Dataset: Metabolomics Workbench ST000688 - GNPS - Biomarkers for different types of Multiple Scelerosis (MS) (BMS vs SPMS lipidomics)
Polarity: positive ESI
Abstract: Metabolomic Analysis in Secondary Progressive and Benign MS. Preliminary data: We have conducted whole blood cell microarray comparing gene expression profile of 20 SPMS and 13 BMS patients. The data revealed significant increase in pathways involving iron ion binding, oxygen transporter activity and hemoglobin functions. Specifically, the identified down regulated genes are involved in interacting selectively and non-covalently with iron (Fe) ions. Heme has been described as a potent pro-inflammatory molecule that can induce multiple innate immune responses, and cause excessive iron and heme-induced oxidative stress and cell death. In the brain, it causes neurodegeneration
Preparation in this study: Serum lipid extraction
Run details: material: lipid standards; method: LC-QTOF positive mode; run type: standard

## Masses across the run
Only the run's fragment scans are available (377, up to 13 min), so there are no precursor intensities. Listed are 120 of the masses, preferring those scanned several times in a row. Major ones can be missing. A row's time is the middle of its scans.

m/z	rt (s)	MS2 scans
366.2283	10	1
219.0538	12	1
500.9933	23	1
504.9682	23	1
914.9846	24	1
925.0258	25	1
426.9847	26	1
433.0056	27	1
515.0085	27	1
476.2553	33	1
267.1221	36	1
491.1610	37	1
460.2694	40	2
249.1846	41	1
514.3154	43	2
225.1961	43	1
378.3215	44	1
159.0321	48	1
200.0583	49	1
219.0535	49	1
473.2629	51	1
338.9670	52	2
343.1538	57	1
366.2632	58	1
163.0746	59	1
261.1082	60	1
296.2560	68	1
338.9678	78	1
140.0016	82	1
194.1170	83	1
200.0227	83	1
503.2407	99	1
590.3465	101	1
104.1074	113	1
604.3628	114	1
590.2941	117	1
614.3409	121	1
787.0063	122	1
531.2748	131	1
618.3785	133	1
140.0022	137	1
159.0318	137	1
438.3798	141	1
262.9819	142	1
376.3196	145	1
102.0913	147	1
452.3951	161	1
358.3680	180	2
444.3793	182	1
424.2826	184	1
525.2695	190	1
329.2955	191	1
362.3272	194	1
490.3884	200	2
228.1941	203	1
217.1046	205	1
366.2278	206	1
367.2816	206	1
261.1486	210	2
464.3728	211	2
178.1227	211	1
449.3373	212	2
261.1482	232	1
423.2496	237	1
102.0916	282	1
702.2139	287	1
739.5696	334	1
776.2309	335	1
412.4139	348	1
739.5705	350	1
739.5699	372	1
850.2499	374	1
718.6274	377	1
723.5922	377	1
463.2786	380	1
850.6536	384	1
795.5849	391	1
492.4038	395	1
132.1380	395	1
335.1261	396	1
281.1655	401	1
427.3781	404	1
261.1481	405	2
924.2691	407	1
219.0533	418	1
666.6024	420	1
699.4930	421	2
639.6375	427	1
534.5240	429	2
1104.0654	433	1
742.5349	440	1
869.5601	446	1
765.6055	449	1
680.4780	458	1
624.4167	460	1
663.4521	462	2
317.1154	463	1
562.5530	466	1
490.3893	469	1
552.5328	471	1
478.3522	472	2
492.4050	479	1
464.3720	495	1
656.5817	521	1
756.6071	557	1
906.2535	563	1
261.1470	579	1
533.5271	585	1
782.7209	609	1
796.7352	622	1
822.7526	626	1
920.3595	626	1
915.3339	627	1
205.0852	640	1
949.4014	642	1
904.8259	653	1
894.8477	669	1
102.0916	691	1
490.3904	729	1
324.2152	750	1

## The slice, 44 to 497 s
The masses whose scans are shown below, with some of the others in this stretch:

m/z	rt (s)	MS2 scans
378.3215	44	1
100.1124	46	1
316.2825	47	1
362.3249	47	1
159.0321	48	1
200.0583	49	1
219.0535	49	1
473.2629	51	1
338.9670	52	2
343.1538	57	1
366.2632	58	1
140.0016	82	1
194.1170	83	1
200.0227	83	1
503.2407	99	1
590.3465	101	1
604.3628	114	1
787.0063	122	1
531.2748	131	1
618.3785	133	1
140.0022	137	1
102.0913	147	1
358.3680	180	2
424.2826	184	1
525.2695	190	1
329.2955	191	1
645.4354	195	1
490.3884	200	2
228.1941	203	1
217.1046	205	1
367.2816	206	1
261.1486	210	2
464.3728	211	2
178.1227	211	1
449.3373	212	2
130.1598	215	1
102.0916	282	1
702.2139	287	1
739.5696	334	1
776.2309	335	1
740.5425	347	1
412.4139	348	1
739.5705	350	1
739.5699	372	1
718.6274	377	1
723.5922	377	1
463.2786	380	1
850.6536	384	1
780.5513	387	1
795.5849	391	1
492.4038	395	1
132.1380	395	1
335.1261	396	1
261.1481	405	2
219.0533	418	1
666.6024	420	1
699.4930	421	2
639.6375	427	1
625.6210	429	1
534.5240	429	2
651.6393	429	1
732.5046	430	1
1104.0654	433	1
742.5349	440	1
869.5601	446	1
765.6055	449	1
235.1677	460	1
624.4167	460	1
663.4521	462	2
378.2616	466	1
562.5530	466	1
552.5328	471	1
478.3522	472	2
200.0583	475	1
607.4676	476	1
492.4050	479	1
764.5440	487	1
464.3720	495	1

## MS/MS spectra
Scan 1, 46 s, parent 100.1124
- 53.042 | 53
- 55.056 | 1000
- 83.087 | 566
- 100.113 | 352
Ion formula C6H14N+; adduct and structure open. Some main peaks are unassigned, so the spectrum may be mixed.

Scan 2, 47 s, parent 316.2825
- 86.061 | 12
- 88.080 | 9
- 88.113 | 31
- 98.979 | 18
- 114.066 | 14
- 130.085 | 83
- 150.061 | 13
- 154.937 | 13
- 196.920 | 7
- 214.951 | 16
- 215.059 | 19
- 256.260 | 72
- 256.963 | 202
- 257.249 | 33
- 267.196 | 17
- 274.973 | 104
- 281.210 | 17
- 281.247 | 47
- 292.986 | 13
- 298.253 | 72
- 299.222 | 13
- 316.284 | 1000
Mass differences fit C2H4O2 to 256.260. By mass alone: 88.113 C5H14N+, 86.061 C4H8NO+.

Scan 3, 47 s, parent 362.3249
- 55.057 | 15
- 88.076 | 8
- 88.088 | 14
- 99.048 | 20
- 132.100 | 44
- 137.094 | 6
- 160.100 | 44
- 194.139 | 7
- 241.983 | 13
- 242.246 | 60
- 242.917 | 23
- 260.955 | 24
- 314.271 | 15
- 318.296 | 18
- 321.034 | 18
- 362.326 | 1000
By mass alone: 88.088 C3H10N3+, 88.076 C4H10NO+.

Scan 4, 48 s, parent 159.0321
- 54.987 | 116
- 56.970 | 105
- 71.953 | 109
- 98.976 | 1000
Likely inorganic or metal-containing ion.

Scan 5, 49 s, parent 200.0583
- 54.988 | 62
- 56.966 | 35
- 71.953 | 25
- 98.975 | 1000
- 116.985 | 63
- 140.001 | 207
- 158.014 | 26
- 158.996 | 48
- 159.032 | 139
Reads as calcium adduct ion (CaC7H14NO3+).

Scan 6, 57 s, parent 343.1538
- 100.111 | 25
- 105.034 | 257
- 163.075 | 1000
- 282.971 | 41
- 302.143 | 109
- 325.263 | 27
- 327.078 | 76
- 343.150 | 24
Ion formula C20H23O5+; adduct and structure open. Another ion of the same compound would help confirm this.

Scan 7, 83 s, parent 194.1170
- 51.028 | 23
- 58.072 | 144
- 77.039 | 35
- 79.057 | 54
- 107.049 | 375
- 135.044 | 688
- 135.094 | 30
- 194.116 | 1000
Ion formula C11H16NO2+; adduct and structure open.

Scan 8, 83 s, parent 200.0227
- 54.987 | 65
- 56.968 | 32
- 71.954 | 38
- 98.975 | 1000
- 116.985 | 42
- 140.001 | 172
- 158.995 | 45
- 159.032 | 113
Reads as calcium adduct ion (CaC6H10NO4+).

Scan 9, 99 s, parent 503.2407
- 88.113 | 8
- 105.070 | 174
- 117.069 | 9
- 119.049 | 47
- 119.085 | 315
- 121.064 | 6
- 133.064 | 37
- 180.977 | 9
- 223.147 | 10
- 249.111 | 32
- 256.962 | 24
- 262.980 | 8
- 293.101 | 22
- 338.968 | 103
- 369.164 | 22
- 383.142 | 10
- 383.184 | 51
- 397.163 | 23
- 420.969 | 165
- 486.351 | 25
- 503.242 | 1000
By mass alone: 119.085 C9H11+, 105.070 C8H9+.

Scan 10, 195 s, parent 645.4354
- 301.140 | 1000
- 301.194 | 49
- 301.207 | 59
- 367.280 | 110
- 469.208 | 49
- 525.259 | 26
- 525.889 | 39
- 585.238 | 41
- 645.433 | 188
Formula candidates: C38H61O8+, score 0.26.

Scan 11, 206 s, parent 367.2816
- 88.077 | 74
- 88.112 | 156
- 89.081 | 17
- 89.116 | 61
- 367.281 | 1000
Ion formula C20H40NaO4+; adduct and structure open. Another ion of the same compound would help confirm this.

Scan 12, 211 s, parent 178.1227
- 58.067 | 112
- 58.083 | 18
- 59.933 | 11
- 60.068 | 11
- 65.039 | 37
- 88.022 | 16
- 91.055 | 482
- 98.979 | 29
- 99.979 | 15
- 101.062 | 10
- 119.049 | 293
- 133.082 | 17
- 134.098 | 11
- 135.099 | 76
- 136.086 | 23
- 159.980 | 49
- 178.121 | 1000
Formula candidates: C11H16NO+, score 0.45. Mass differences fit C3H9N to 119.049. By mass alone: 91.055 C7H7+, 65.039 C5H5+. Commonly read as 91.055 (benzyl or tropylium), though other structures fit.

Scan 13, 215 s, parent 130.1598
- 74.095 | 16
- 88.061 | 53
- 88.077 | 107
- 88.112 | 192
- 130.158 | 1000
Ion formula C8H20N+; adduct and structure open. Class: Organonitrogen compounds.

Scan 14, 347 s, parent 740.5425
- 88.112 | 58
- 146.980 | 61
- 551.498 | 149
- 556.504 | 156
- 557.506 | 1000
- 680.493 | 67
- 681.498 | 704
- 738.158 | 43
Formula candidates: C45H74NO7+, score 0.10. By mass alone: 88.112 C5H14N+.

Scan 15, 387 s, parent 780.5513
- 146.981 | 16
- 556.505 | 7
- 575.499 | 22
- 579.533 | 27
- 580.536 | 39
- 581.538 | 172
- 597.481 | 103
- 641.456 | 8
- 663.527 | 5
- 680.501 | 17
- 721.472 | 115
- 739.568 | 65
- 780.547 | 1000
Tentative composition C42H80NNaO8P+. The call may need more than this one scan.

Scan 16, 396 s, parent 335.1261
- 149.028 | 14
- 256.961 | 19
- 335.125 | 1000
Ion formula C19H20NaO4+; adduct and structure open. Another ion of the same compound would help confirm this.

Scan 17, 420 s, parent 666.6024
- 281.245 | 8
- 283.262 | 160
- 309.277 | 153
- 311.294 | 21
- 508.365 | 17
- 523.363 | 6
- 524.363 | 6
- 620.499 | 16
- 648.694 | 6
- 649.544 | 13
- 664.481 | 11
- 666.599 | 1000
Fragments: 311.294 C20H39O2+, 309.277 C20H37O2+, 283.262 C18H35O2+, 281.245 C18H33O2+. C41H80NO5+; most likely C41H76O5 as [M+NH4]+. No structure assigned.

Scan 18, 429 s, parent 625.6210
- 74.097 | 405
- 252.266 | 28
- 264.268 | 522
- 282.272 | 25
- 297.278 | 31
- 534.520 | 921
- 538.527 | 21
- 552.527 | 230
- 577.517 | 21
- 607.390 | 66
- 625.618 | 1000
Formula candidates: C39H81N2O3+, score 0.08. By mass alone: 74.097 C4H12N+.

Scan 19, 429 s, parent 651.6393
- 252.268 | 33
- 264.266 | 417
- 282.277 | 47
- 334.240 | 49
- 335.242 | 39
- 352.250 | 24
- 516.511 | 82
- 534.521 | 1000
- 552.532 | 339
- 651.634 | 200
Assigned product ions: 534.521 C35H68NO2+, 264.266 C18H34N+. [M+NH4]+ of Cer 41:2;O2, C41H79NO3.

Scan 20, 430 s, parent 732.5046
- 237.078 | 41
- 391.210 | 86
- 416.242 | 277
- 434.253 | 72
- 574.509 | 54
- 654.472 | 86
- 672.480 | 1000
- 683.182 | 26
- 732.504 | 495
Formula candidates: C42H70NO9+, score 0.14. Mass differences fit C2H4O2 to 672.480.

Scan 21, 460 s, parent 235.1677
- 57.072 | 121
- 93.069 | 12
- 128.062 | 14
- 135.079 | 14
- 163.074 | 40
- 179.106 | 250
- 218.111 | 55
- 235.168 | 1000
Fragments: 179.106 C11H15O2+, 163.074 C10H11O2+, 135.079 C9H11O+, 93.069 C7H9+. Tentatively 3,5-Ditert-butyl-4-hydroxybenzaldehyde, CC(C)(C)c1cc(C=O)cc(C(C)(C)C)c1O or a related isomer (C15H22O2, [M+H]+).
Ranked candidates for C15H22O2 [M+H]+:
- 3,5-Ditert-butyl-4-hydroxybenzaldehyde, CC(C)(C)c1cc(C=O)cc(C(C)(C)C)c1O, p=0.42
- 3,5-Di-tert-butylsalicylaldehyde, CC(C)(C)c1cc(C=O)c(O)c(C(C)(C)C)c1, p=0.06
- none of these, p=0.52

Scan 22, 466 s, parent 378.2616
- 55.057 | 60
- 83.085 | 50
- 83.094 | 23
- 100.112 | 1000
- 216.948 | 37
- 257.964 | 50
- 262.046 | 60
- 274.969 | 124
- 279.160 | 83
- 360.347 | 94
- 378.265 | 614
C22H36NO4+; most likely C22H35NO4 as [M+H]+. No structure assigned. Class: Benzene and substituted derivatives. A better scan would help confirm this.
Ranked candidates for C22H35NO4 [M+H]+:
- CCCCCCCCOC(=O)c1ccccc1C(=O)OCCN(CC)CC, p=0.12
- none of these, p=0.88

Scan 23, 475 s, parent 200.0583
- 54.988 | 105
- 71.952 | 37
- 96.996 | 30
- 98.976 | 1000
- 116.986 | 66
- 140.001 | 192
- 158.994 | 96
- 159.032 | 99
Reads as calcium adduct ion (CaC7H14NO3+).

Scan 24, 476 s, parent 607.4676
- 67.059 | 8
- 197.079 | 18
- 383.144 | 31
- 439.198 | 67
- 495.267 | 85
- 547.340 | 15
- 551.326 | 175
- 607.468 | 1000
Tentative composition C35H68KO5+. Another ion of the same compound would help confirm this.

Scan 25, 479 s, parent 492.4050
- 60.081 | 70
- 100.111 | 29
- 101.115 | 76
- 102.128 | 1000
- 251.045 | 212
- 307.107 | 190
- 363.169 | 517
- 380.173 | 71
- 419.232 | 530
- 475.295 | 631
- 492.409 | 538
By mass alone: 102.128 C6H16N+, 60.081 C3H10N+.

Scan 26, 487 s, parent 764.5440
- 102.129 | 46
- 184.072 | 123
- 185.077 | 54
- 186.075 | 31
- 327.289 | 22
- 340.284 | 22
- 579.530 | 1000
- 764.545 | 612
Assigned ions: 579.530 C37H71O4+, 102.129 C6H16N+. Level 3: PS 34:0 | C40H78NO10P | [M+H]+.

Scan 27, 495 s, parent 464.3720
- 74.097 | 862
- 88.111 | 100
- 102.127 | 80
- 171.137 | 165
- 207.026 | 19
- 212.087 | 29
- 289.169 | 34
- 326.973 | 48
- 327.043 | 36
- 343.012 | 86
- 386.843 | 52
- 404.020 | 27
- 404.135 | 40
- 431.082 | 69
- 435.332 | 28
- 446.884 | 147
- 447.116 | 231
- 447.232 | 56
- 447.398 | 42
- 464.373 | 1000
Fragments: 171.137 C10H19O2+, 102.127 C6H16N+, 88.111 C5H14N+, 74.097 C4H12N+. Tentative composition C28H50NO4+.

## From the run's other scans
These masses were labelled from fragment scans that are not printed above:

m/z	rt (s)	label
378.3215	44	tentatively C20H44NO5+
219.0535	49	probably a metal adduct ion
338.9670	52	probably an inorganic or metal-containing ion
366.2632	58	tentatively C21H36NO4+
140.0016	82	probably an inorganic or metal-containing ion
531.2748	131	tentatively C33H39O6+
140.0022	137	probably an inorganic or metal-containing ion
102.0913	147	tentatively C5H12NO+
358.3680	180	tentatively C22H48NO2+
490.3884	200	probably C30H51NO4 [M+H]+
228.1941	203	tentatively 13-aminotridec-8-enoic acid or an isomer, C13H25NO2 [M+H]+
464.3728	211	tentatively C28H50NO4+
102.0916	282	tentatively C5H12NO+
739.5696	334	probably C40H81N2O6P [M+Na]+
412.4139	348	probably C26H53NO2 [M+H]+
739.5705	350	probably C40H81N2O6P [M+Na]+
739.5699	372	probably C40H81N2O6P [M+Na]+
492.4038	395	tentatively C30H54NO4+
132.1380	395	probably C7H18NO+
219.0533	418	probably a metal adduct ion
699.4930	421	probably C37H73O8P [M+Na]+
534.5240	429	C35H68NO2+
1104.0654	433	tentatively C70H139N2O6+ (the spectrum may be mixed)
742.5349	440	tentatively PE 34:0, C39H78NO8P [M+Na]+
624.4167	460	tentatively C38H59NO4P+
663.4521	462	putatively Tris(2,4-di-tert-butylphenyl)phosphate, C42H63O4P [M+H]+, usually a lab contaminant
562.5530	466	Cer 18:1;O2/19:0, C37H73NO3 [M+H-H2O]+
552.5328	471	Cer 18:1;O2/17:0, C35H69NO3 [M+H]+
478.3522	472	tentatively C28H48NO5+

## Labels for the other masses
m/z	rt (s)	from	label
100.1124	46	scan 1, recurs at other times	probably C6H14N+ (the spectrum may be mixed) (perhaps background, or a peak's tail)
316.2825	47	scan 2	unassigned
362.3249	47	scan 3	unassigned
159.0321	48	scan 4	probably an inorganic or metal-containing ion
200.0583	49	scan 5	probably a calcium adduct ion
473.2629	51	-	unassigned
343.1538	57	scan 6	probably C20H23O5+
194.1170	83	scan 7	C11H16NO2+
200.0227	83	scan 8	probably a calcium adduct ion
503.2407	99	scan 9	unassigned
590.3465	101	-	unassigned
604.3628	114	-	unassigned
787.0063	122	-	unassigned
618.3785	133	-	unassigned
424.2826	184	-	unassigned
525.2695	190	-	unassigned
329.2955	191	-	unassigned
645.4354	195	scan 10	unassigned
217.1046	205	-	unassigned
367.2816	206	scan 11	probably C20H40NaO4+
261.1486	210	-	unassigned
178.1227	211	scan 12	unassigned
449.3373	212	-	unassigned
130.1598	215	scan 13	C8H20N+
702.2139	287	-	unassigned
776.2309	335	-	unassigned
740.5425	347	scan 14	unassigned
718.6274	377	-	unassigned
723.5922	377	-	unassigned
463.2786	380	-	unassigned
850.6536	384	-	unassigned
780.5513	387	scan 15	tentatively C42H80NNaO8P+
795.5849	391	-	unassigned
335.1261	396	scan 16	probably C19H20NaO4+
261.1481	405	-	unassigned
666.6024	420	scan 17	probably C41H76O5 [M+NH4]+
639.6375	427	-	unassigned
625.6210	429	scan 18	unassigned
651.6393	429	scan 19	Cer 41:2;O2, C41H79NO3 [M+NH4]+
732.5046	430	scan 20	unassigned
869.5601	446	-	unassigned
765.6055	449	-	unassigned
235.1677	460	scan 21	tentatively 3,5-Ditert-butyl-4-hydroxybenzaldehyde or an isomer, C15H22O2 [M+H]+, usually a lab contaminant
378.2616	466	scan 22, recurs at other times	probably C22H35NO4 [M+H]+ (perhaps background, or a peak's tail)
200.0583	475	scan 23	probably a calcium adduct ion
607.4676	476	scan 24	tentatively C35H68KO5+
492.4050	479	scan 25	unassigned
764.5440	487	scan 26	PS 34:0, C40H78NO10P [M+H]+
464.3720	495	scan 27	tentatively C28H50NO4+